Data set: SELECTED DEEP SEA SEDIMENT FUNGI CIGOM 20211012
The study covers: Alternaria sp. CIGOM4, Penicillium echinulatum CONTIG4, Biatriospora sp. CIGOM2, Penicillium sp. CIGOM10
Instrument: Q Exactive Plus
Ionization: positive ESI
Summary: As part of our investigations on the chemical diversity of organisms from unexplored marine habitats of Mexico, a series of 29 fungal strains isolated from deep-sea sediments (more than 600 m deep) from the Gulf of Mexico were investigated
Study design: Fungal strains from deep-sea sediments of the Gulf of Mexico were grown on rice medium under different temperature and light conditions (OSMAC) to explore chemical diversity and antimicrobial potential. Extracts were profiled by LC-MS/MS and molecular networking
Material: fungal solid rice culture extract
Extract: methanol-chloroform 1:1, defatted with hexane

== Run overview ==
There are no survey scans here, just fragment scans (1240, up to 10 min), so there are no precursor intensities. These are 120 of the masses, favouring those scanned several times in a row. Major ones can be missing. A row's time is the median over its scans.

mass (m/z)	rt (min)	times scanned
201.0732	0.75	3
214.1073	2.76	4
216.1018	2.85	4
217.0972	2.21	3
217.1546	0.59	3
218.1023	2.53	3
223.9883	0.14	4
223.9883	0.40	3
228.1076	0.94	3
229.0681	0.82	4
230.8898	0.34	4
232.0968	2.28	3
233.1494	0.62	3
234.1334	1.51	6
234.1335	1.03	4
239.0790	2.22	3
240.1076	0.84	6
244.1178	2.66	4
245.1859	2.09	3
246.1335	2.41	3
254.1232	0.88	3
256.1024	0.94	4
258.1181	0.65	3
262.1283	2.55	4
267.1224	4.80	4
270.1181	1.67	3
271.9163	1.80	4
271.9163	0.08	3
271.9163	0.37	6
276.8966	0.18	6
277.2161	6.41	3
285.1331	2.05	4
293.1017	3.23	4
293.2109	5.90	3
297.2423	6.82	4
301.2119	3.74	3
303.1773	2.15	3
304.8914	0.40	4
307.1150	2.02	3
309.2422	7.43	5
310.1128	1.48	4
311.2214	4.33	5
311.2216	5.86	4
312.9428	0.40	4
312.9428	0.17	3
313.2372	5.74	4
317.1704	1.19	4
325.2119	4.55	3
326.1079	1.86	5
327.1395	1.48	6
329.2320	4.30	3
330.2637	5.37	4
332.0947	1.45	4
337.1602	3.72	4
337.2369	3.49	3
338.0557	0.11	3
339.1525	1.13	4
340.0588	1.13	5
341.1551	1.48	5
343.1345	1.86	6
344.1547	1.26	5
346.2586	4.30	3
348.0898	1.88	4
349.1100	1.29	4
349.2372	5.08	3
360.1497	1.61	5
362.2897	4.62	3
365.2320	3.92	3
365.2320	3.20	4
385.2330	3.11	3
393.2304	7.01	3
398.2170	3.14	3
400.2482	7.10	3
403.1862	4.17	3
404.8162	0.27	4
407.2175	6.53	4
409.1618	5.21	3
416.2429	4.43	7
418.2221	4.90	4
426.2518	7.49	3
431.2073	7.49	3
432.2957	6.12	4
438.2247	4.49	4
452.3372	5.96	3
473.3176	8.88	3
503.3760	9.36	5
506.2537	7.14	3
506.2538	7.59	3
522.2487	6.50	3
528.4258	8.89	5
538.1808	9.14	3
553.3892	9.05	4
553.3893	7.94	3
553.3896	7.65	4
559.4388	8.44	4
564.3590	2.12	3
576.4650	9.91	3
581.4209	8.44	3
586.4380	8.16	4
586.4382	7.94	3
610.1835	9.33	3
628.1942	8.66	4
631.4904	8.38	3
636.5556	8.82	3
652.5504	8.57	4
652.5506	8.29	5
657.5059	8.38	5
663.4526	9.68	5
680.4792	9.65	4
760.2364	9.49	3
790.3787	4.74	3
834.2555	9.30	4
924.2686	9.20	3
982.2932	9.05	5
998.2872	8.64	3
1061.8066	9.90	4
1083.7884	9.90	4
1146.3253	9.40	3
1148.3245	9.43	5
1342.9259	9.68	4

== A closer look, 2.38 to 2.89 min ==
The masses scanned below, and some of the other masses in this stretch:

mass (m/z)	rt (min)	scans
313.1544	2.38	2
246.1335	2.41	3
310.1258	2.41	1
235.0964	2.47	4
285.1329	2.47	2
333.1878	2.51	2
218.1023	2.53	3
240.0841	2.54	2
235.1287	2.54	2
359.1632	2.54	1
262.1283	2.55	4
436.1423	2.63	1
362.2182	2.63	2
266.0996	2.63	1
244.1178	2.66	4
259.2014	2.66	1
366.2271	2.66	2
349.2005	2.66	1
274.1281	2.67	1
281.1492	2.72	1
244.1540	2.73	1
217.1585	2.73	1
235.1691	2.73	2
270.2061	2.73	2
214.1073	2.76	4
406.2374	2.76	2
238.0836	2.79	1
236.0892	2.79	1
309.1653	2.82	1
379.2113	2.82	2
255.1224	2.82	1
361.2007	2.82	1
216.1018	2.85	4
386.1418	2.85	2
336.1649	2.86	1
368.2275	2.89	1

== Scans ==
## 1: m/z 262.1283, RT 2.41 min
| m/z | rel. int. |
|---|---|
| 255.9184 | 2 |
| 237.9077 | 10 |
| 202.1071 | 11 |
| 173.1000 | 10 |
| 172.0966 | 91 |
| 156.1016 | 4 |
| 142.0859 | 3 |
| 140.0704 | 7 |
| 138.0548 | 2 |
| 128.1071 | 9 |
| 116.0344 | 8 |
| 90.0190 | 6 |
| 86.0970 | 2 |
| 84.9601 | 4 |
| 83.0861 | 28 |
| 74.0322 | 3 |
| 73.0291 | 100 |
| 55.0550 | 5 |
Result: C11H20NO6+; most likely C11H19NO6 as [M+H]+. No structure assigned. Likely class: Carboxylic acids and derivatives.
Assigned peaks: 202.1071 = C9H16NO4+; 172.0966 = C8H14NO3+; 140.0704 = C7H10NO2+; 128.1071 = C7H14NO+; 116.0344 = C4H6NO3+; 90.0190 = C2H4NO3+; 83.0861 = C6H11+; 73.0291 = C3H5O2+; 55.0550 = C4H7+

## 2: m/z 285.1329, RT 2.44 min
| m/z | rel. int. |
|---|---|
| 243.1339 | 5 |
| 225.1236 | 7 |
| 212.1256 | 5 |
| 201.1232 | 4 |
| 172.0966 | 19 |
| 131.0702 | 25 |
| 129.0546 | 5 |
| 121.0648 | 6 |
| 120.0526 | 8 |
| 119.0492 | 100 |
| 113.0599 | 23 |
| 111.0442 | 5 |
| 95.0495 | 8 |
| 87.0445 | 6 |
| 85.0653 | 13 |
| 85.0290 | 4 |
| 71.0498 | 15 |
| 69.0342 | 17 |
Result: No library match. Formula candidates: C14H21O6+ 0.58. If right, neutral C14H20O6, [M+H]+. Under C14H21O6+: assigned ions: 131.0702 C6H11O3+, 129.0546 C6H9O3+, 121.0648 C8H9O+, 119.0492 C8H7O+, 113.0599 C6H9O2+, 111.0442 C6H7O2+, 95.0495 C6H7O+, 87.0445 C4H7O2+, 85.0653 C5H9O+, 85.0290 C4H5O2+, 71.0498 C4H7O+, 69.0342 C4H5O+.

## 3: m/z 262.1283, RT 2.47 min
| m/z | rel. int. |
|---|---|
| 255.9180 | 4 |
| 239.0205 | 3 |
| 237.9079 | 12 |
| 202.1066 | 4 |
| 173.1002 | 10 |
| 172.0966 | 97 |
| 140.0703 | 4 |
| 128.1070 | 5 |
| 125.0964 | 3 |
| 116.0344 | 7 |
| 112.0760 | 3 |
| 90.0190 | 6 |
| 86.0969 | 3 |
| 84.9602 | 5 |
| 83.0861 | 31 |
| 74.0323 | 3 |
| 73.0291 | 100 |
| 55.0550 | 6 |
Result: C11H20NO6+; most likely C11H19NO6 as [M+H]+. No structure assigned. Likely class: Carboxylic acids and derivatives.
Assigned peaks: 172.0966 = C8H14NO3+; 140.0703 = C7H10NO2+; 128.1070 = C7H14NO+; 116.0344 = C4H6NO3+; 90.0190 = C2H4NO3+; 83.0861 = C6H11+; 73.0291 = C3H5O2+; 55.0550 = C4H7+

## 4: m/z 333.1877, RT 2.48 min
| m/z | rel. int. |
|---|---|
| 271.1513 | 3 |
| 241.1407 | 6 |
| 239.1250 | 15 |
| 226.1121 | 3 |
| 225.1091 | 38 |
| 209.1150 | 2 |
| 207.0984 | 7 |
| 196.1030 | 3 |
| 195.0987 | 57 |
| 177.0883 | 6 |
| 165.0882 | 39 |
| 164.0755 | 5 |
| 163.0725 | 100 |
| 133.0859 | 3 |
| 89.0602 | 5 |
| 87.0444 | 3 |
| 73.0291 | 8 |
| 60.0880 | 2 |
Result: C12H25N6O5+; most likely C12H24N6O5 as [M+H]+. No structure assigned.
Candidates for C12H24N6O5 [M+H]+, with the chance of each: COCN(COC)c1nc(NCO)nc(N(COC)COC)n1 (47%); COCNc1nc(N(CO)COC)nc(N(COC)COC)n1 (30%); not listed (23%)
Assigned peaks: 241.1407 = C9H17N6O2+; 239.1250 = C9H15N6O2+; 207.0984 = C7H15N2O5+; 195.0987 = C6H15N2O5+; 89.0602 = C4H9O2+; 73.0291 = C3H5O2+

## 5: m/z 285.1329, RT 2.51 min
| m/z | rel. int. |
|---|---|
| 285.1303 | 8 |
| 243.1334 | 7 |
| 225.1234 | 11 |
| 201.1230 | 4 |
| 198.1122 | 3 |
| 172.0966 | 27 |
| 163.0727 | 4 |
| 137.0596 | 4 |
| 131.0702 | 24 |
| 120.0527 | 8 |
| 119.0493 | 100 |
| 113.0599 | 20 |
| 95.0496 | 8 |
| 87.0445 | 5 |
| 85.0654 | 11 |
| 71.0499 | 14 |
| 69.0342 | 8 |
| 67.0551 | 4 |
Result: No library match. Formula candidates: C14H21O6+ 0.66. If right, neutral C14H20O6, [M+H]+. Under C14H21O6+: peaks explained: 131.0702 C6H11O3+, 119.0493 C8H7O+, 113.0599 C6H9O2+, 95.0496 C6H7O+, 87.0445 C4H7O2+, 85.0654 C5H9O+, 71.0499 C4H7O+, 69.0342 C4H5O+.

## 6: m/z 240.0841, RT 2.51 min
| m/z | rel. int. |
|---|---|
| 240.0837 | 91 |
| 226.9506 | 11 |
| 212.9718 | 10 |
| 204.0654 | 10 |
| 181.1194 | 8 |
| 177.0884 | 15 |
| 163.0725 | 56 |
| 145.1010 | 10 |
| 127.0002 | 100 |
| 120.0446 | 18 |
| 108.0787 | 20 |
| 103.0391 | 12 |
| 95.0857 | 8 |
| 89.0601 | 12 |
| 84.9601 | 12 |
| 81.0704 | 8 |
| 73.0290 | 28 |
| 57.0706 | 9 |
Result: C9H15NNaO5+; most likely C9H15NO5 as [M+Na]+. No structure assigned. Likely class: Carboxylic acids and derivatives. This scan alone may not settle the call.
Candidates for C9H15NO5 [M+Na]+, with the chance of each: CC(C)CC(NC(=O)C(=O)CO)C(=O)O (in silico) (6%); CCC(C)C(NC(=O)C(=O)CO)C(=O)O (in silico) (4%); not listed (90%)
Assigned peaks: 240.0837 = C9H15NNaO5+ (precursor); 163.0725 = C8H12NaO2+; 127.0002 = C3H4NaO4+; 120.0446 = C7H6NO+; 108.0787 = C5H11NNa+; 103.0391 = C4H7O3+; 95.0857 = C7H11+; 89.0601 = C4H9O2+; 81.0704 = C6H9+; 73.0290 = C3H5O2+; 57.0706 = C4H9+

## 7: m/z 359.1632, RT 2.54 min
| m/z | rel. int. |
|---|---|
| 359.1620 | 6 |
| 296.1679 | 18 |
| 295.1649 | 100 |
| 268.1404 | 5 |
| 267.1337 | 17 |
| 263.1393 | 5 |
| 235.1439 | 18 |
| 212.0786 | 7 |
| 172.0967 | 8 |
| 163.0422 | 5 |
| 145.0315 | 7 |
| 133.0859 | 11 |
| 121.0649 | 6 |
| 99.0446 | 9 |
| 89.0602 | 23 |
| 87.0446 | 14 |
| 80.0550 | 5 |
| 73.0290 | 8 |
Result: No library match. No formula scored well. Small ions: 133.0859 C6H13O3+, 121.0649 C8H9O+, 99.0446 C5H7O2+, 89.0602 C4H9O2+, 87.0446 C4H7O2+, 73.0290 C3H5O2+.

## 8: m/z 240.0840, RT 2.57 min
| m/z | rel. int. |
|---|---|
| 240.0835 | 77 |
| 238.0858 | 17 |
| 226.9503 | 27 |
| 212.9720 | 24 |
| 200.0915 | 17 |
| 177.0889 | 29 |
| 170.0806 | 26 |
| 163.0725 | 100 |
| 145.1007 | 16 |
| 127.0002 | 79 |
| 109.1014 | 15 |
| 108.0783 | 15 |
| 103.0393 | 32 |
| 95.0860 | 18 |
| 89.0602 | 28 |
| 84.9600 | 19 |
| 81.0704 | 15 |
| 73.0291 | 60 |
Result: C9H15NNaO5+; most likely C9H15NO5 as [M+Na]+. No structure assigned. Likely class: Carboxylic acids and derivatives. This scan alone may not settle the call.
Candidates for C9H15NO5 [M+Na]+, with the chance of each: CC(C)CC(NC(=O)C(=O)CO)C(=O)O (in silico) (6%); CCC(C)C(NC(=O)C(=O)CO)C(=O)O (in silico) (4%); not listed (90%)
Assigned peaks: 240.0835 = C9H15NNaO5+ (precursor); 200.0915 = C9H14NO4+; 170.0806 = C8H12NO3+; 163.0725 = C8H12NaO2+; 127.0002 = C3H4NaO4+; 109.1014 = C8H13+; 108.0783 = C5H11NNa+; 103.0393 = C4H7O3+; 95.0860 = C7H11+; 89.0602 = C4H9O2+; 81.0704 = C6H9+; 73.0291 = C3H5O2+

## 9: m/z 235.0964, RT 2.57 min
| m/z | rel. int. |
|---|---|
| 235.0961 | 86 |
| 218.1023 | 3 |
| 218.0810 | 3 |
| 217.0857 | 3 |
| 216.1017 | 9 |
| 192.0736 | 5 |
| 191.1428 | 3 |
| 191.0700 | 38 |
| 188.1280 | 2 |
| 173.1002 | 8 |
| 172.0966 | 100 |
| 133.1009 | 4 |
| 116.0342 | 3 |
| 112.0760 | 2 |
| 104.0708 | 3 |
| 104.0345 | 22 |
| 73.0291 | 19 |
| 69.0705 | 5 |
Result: Tentative composition C13H15O4+.

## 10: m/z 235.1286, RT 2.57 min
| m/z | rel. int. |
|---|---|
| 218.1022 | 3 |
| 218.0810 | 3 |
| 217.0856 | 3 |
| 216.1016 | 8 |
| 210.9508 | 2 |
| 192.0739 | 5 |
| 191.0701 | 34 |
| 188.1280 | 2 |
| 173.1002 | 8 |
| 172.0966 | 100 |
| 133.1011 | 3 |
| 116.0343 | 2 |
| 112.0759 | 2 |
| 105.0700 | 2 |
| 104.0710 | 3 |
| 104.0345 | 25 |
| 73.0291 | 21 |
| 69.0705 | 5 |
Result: Comes out with scan 6, and together they fit one molecule, C9H15NO5, as [M+Na]+ there and [M+NH4]+ here. The ion is then C9H19N2O5+.
Assigned peaks: 172.0966 = C8H14NO3+; 104.0345 = C3H6NO3+; 73.0291 = C3H5O2+; 69.0705 = C5H9+

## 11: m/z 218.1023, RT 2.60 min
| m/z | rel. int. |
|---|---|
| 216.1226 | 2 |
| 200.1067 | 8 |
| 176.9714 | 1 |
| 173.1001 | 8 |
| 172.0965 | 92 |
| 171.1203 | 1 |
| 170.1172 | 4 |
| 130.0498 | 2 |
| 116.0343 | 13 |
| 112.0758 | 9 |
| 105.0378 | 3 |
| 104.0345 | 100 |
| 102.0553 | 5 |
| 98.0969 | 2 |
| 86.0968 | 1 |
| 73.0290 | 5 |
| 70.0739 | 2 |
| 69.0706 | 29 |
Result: Elutes with scan 6, and the two masses fit one molecule, C9H15NO5, as [M+Na]+ there and [M+H]+ here. So this ion is probably C9H16NO5+.
Candidates for C9H15NO5 [M+H]+, with the chance of each: 2-[(2-carboxyacetyl)amino]-3-methylpentanoic acid, CCC(C)C(NC(=O)CC(=O)O)C(=O)O (in silico) (19%); not listed (81%)
Assigned peaks: 172.0965 = C8H14NO3+; 116.0343 = C4H6NO3+; 112.0758 = C6H10NO+; 104.0345 = C3H6NO3+; 102.0553 = C4H8NO2+; 73.0290 = C3H5O2+; 69.0706 = C5H9+

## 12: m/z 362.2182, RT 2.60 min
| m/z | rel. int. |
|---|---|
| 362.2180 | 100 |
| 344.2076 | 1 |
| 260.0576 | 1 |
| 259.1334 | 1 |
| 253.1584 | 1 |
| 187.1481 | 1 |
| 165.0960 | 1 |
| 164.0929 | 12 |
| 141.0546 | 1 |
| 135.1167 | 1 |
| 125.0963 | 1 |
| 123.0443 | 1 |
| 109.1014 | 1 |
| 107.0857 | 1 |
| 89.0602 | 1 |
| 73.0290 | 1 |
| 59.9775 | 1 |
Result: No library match. No formula scored well. Small ions: 135.1167 C10H15+, 125.0963 C8H13O+, 123.0443 C7H7O2+, 109.1014 C8H13+, 107.0857 C8H11+, 89.0602 C4H9O2+, 73.0290 C3H5O2+.

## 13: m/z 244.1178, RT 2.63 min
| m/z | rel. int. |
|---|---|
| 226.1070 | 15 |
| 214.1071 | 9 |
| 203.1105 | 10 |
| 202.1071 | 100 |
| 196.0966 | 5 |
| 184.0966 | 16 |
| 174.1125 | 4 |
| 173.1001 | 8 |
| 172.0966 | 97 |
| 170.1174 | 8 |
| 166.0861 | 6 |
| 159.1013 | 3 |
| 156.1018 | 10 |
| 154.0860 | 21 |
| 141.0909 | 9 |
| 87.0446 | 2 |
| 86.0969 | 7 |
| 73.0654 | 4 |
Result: Composition C11H18NO5+; not identified further.
Assigned peaks: 226.1070 = C11H16NO4+; 214.1071 = C10H16NO4+; 202.1071 = C9H16NO4+; 196.0966 = C10H14NO3+; 184.0966 = C9H14NO3+; 174.1125 = C8H16NO3+; 172.0966 = C8H14NO3+; 170.1174 = C9H16NO2+; 166.0861 = C9H12NO2+; 156.1018 = C8H14NO2+; 154.0860 = C8H12NO2+; 141.0909 = C8H13O2+; 86.0969 = C5H12N+

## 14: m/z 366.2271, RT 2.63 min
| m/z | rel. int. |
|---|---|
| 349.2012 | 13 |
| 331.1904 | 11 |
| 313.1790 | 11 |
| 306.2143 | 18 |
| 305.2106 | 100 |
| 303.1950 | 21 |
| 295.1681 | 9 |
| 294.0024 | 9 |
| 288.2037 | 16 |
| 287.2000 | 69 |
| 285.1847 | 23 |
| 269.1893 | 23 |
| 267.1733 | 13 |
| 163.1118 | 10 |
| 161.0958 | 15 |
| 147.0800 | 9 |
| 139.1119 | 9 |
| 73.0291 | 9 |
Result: C20H32NO5+; most likely C20H28O5 as [M+NH4]+. No structure assigned.

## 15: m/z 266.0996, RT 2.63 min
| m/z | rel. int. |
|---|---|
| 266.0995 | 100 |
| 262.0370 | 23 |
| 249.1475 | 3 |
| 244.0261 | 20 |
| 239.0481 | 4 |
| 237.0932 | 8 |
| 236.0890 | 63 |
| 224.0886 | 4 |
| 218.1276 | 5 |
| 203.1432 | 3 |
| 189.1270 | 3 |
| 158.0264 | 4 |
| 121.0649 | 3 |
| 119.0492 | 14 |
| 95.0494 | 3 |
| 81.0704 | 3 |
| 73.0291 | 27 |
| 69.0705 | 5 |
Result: Composition C11H17NNaO5+; not identified further. Another ion of the same compound would help confirm this.
Assigned peaks: 266.0995 = C11H17NNaO5+ (precursor); 236.0890 = C10H15NNaO4+; 121.0649 = C8H9O+; 119.0492 = C8H7O+; 95.0494 = C6H7O+; 81.0704 = C6H9+; 73.0291 = C3H5O2+; 69.0705 = C5H9+

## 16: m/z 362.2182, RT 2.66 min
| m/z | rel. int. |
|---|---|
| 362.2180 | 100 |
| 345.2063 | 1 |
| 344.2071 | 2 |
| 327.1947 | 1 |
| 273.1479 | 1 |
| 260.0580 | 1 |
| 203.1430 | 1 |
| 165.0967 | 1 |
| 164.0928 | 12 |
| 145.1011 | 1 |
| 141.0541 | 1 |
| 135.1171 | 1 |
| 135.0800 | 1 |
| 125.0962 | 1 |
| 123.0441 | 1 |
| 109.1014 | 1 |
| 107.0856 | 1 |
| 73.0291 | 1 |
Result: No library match. No formula scored well. Small ions: 145.1011 C11H13+, 135.1171 C10H15+, 125.0962 C8H13O+, 123.0441 C7H7O2+, 109.1014 C8H13+, 107.0856 C8H11+.

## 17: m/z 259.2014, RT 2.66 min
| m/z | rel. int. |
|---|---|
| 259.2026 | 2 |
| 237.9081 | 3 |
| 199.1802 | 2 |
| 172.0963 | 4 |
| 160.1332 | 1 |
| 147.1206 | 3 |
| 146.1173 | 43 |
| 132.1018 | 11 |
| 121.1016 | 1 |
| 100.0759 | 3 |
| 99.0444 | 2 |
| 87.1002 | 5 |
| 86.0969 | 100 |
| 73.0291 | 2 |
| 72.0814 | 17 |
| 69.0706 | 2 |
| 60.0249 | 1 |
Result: C13H27N2O3+; most likely C13H26N2O3 as [M+H]+. No structure assigned. Likely class: Carboxylic acids and derivatives.
Assigned peaks: 259.2026 = C13H27N2O3+ (precursor); 146.1173 = C7H16NO2+; 132.1018 = C6H14NO2+; 86.0969 = C5H12N+; 72.0814 = C4H10N+

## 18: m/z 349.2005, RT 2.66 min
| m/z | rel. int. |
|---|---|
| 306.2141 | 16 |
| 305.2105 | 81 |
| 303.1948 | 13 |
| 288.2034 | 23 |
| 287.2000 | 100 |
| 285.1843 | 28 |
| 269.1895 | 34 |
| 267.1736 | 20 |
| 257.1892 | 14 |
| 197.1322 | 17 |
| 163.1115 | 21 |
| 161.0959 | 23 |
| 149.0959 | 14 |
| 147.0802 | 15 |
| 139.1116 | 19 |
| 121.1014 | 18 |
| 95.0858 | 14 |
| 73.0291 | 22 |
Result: Comes out with scan 14, and the two masses fit one molecule, C20H28O5, as [M+NH4]+ there and [M+H]+ here. That would make the ion C20H29O5+.

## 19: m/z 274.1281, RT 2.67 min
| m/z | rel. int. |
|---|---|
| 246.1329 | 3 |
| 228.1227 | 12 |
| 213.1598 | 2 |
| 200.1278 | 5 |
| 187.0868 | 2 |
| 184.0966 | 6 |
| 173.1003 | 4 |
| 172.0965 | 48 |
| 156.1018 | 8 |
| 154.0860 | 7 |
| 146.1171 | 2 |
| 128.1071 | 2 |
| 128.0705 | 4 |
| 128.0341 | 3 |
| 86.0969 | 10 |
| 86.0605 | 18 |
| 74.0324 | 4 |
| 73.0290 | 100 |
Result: Tentative composition C12H20NO6+.
Candidates for C12H19NO6 [M+H]+, with the chance of each: CCOC(=O)C1OC1C(=O)NC(C(=O)O)C(C)CC (11%); not listed (89%)
Assigned peaks: 228.1227 = C11H18NO4+; 200.1278 = C10H18NO3+; 184.0966 = C9H14NO3+; 172.0965 = C8H14NO3+; 156.1018 = C8H14NO2+; 154.0860 = C8H12NO2+; 86.0969 = C5H12N+; 86.0605 = C4H8NO+; 73.0290 = C3H5O2+

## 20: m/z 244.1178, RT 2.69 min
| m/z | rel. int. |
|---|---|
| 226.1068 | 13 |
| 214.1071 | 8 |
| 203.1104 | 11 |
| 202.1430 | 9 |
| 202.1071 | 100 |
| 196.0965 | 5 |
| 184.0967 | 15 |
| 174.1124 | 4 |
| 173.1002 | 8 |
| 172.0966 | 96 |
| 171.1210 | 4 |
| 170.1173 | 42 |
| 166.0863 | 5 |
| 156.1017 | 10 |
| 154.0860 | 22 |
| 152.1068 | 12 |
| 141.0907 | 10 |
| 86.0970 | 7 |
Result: Composition C11H18NO5+; not identified further.
Assigned peaks: 214.1071 = C10H16NO4+; 202.1071 = C9H16NO4+; 196.0965 = C10H14NO3+; 184.0967 = C9H14NO3+; 174.1124 = C8H16NO3+; 172.0966 = C8H14NO3+; 170.1173 = C9H16NO2+; 166.0863 = C9H12NO2+; 156.1017 = C8H14NO2+; 154.0860 = C8H12NO2+; 152.1068 = C9H14NO+; 141.0907 = C8H13O2+; 86.0970 = C5H12N+

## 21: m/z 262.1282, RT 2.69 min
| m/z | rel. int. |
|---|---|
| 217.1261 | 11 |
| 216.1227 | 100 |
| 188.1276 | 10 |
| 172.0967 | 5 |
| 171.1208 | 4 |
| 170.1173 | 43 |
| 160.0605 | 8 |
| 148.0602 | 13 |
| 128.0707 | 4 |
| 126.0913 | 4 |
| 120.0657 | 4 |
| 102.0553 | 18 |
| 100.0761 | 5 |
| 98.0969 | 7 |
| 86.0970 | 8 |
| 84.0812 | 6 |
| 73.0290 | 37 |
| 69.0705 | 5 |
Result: C11H20NO6+; most likely C11H19NO6 as [M+H]+. No structure assigned. Likely class: Carboxylic acids and derivatives.
Assigned peaks: 216.1227 = C10H18NO4+; 188.1276 = C9H18NO3+; 172.0967 = C8H14NO3+; 170.1173 = C9H16NO2+; 160.0605 = C6H10NO4+; 148.0602 = C5H10NO4+; 128.0707 = C6H10NO2+; 126.0913 = C7H12NO+; 120.0657 = C4H10NO3+; 102.0553 = C4H8NO2+; 100.0761 = C5H10NO+; 98.0969 = C6H12N+; 86.0970 = C5H12N+; 84.0812 = C5H10N+; 73.0290 = C3H5O2+; 69.0705 = C5H9+

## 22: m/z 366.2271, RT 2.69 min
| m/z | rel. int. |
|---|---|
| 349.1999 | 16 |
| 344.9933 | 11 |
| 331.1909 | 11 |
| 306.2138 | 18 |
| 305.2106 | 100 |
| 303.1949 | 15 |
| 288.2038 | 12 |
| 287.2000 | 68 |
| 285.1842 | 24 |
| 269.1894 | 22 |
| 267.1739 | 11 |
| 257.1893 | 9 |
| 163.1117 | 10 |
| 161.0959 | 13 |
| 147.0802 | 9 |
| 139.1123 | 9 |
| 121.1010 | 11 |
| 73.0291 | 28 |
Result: C20H32NO5+; most likely C20H28O5 as [M+NH4]+. No structure assigned.

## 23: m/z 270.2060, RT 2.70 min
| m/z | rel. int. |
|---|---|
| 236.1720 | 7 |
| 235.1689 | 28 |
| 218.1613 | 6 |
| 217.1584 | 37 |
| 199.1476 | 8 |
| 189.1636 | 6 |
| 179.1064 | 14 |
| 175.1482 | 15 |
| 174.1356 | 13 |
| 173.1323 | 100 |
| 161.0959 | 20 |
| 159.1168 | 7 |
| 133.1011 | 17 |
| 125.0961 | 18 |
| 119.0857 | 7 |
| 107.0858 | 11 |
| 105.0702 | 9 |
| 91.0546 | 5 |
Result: C15H28NO3+; most likely C15H24O3 as [M+NH4]+. No structure assigned.
Assigned peaks: 235.1689 = C15H23O2+; 217.1584 = C15H21O+; 199.1476 = C15H19+; 189.1636 = C14H21+; 175.1482 = C13H19+; 173.1323 = C13H17+; 159.1168 = C12H15+; 133.1011 = C10H13+; 125.0961 = C8H13O+; 119.0857 = C9H11+; 107.0858 = C8H11+; 105.0702 = C8H9+; 91.0546 = C7H7+

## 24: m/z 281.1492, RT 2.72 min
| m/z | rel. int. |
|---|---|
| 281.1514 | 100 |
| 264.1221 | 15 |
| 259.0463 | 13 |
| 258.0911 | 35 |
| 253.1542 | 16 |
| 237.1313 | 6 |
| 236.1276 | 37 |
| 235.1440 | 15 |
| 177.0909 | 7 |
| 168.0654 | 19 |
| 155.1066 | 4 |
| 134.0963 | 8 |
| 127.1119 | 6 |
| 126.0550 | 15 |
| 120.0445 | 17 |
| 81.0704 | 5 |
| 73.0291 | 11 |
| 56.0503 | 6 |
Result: C14H21N2O4+; most likely C14H20N2O4 as [M+H]+. No structure assigned.
Assigned peaks: 281.1514 = C14H21N2O4+ (precursor); 235.1440 = C13H19N2O2+; 177.0909 = C11H13O2+; 168.0654 = C8H10NO3+; 155.1066 = C9H15O2+; 134.0963 = C9H12N+; 127.1119 = C8H15O+; 126.0550 = C6H8NO2+; 120.0445 = C7H6NO+; 81.0704 = C6H9+; 73.0291 = C3H5O2+; 56.0503 = C3H6N+

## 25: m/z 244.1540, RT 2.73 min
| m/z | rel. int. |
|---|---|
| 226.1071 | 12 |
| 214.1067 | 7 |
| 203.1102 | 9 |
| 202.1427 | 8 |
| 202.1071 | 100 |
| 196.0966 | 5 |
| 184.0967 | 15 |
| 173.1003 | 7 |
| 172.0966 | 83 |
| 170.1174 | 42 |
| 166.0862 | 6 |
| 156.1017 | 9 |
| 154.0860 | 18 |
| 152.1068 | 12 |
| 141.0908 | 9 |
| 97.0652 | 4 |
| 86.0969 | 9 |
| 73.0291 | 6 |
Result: Tentative composition C12H22NO4+.
Assigned peaks: 202.1071 = C9H16NO4+; 196.0966 = C10H14NO3+; 184.0967 = C9H14NO3+; 172.0966 = C8H14NO3+; 170.1174 = C9H16NO2+; 166.0862 = C9H12NO2+; 156.1017 = C8H14NO2+; 154.0860 = C8H12NO2+; 152.1068 = C9H14NO+; 141.0908 = C8H13O2+; 97.0652 = C6H9O+; 86.0969 = C5H12N+; 73.0291 = C3H5O2+

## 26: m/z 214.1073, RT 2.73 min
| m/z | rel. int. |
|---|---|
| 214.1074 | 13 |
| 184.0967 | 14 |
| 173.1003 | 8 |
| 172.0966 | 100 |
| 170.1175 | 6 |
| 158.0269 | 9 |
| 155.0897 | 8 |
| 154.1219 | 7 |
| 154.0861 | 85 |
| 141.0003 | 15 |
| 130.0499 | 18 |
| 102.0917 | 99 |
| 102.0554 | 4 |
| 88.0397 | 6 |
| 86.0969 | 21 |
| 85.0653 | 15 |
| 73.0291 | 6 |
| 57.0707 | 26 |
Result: Composition C10H16NO4+; not identified further.
Assigned peaks: 214.1074 = C10H16NO4+ (precursor); 184.0967 = C9H14NO3+; 172.0966 = C8H14NO3+; 170.1175 = C9H16NO2+; 154.0861 = C8H12NO2+; 130.0499 = C5H8NO3+; 102.0917 = C5H12NO+; 102.0554 = C4H8NO2+; 88.0397 = C3H6NO2+; 86.0969 = C5H12N+; 85.0653 = C5H9O+; 73.0291 = C3H5O2+; 57.0707 = C4H9+

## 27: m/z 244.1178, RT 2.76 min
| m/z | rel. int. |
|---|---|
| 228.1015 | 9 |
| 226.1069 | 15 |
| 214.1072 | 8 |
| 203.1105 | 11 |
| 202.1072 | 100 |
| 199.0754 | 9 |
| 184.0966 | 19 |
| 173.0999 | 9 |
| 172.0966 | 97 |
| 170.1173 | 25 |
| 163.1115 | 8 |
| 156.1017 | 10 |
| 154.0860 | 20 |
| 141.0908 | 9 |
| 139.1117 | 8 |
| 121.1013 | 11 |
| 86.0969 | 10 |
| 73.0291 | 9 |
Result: Composition C11H18NO5+; not identified further.
Assigned peaks: 226.1069 = C11H16NO4+; 214.1072 = C10H16NO4+; 202.1072 = C9H16NO4+; 184.0966 = C9H14NO3+; 172.0966 = C8H14NO3+; 170.1173 = C9H16NO2+; 156.1017 = C8H14NO2+; 154.0860 = C8H12NO2+; 141.0908 = C8H13O2+; 139.1117 = C9H15O+; 121.1013 = C9H13+; 86.0969 = C5H12N+; 73.0291 = C3H5O2+

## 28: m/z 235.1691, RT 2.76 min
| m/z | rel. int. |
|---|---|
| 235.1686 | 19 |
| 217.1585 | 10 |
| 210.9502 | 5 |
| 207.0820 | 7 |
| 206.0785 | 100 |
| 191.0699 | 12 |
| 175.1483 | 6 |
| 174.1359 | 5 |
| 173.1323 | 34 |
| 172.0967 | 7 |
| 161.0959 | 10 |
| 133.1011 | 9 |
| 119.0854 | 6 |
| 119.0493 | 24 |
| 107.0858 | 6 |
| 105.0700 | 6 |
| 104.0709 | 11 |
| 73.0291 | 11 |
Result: Composition C15H23O2+; not identified further.

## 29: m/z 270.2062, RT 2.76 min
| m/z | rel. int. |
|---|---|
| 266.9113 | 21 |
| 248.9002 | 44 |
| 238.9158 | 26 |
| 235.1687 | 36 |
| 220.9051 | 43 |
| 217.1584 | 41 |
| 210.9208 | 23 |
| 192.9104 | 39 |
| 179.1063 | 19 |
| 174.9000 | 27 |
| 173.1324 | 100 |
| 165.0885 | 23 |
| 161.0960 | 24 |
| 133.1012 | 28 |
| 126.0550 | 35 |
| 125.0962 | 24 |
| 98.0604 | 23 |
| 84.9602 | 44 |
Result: Composition C15H28NO3+; not identified further.

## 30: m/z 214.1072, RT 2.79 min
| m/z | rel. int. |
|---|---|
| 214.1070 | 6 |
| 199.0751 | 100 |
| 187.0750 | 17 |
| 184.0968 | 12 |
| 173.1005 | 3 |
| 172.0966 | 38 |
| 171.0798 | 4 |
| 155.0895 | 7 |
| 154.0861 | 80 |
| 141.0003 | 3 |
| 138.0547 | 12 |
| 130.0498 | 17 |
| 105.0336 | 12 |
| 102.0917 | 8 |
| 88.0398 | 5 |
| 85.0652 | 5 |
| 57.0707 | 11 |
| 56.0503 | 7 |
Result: Tentative composition C10H16NO4+.
Candidates, with the chance of each: 1-(3-methylbutanoyl)-5-oxopyrrolidine-2-carboxylic acid, CC(C)CC(=O)N1C(=O)CCC1C(=O)O as [M+H]+ (8%); CC(C)CC(=O)NC(CCC(=O)O)C(=O)O as [M+H-H2O]+ (4%); 5-oxo-1-pentanoylpyrrolidine-2-carboxylic acid, CCCCC(=O)N1C(=O)CCC1C(=O)O as [M+H]+ (3%); not listed (85%)
Assigned peaks: 214.1070 = C10H16NO4+ (precursor); 184.0968 = C9H14NO3+; 172.0966 = C8H14NO3+; 154.0861 = C8H12NO2+; 138.0547 = C7H8NO2+; 130.0498 = C5H8NO3+; 105.0336 = C7H5O+; 102.0917 = C5H12NO+; 88.0398 = C3H6NO2+; 85.0652 = C5H9O+; 57.0707 = C4H9+; 56.0503 = C3H6N+

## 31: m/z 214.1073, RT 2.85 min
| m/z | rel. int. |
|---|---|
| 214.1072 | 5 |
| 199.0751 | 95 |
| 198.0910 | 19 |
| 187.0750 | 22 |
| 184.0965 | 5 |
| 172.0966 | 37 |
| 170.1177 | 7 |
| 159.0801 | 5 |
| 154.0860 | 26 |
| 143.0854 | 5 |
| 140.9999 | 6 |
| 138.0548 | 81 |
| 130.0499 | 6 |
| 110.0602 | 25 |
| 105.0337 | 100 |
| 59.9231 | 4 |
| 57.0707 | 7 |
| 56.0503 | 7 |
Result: Tentative composition C10H16NO4+.
Candidates, with the chance of each: 1-(3-methylbutanoyl)-5-oxopyrrolidine-2-carboxylic acid, CC(C)CC(=O)N1C(=O)CCC1C(=O)O as [M+H]+ (8%); CC(C)CC(=O)NC(CCC(=O)O)C(=O)O as [M+H-H2O]+ (4%); 5-oxo-1-pentanoylpyrrolidine-2-carboxylic acid, CCCCC(=O)N1C(=O)CCC1C(=O)O as [M+H]+ (3%); not listed (85%)
Assigned peaks: 214.1072 = C10H16NO4+ (precursor); 184.0965 = C9H14NO3+; 172.0966 = C8H14NO3+; 170.1177 = C9H16NO2+; 154.0860 = C8H12NO2+; 138.0548 = C7H8NO2+; 130.0499 = C5H8NO3+; 110.0602 = C6H8NO+; 105.0337 = C7H5O+; 57.0707 = C4H9+; 56.0503 = C3H6N+

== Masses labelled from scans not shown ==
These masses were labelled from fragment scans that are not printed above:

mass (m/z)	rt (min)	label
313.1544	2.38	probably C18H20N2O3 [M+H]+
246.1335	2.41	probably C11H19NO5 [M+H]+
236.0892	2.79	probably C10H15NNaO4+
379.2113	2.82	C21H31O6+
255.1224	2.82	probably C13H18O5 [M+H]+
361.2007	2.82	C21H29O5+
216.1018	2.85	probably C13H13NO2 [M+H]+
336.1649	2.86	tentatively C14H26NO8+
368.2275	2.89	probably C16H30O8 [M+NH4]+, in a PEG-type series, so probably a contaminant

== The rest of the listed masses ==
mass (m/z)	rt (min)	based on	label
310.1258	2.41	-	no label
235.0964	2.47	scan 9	tentatively C13H15O4+
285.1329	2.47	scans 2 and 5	no label
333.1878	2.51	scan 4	probably C12H24N6O5 [M+H]+
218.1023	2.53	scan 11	probably C9H15NO5 [M+H]+
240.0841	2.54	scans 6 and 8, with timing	probably [M+Na]+ of the molecule that gives 218.1023 (C9H15NO5)
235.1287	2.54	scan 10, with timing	probably [M+NH4]+ of the molecule that gives 218.1023 (C9H15NO5)
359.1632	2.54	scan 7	no label
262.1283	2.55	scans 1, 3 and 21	probably C11H19NO6 [M+H]+
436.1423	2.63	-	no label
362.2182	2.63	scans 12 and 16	no label
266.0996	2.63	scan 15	probably C11H17NNaO5+
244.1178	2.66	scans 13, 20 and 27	C11H18NO5+
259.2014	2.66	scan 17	probably C13H26N2O3 [M+H]+
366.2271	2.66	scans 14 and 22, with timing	probably [M+NH4]+ of the molecule that gives 349.2005 (C20H28O5)
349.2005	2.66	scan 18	probably C20H28O5 [M+H]+
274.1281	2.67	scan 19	tentatively C12H20NO6+
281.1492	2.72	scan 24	probably C14H20N2O4 [M+H]+
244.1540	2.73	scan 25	tentatively C12H22NO4+
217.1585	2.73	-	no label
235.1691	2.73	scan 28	probably C15H23O2+
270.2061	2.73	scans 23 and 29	probably C15H24O3 [M+NH4]+
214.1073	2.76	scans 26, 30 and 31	C10H16NO4+
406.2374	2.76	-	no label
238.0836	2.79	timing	probably [M+Na]+ of the molecule that gives 216.1018 (C13H13NO2)
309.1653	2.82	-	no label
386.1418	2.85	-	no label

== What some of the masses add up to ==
- At 2.53 min, 3 masses probably come from one molecule, C9H15NO5: 218.1023 [M+H]+, 240.0841 [M+Na]+ and 235.1287 [M+NH4]+.
- At 2.66 min, 2 masses probably come from one molecule, C20H28O5: 349.2005 [M+H]+ and 366.2271 [M+NH4]+.
- At 2.85 min, 2 masses probably come from one molecule, C13H13NO2: 216.1018 [M+H]+ and 238.0836 [M+Na]+.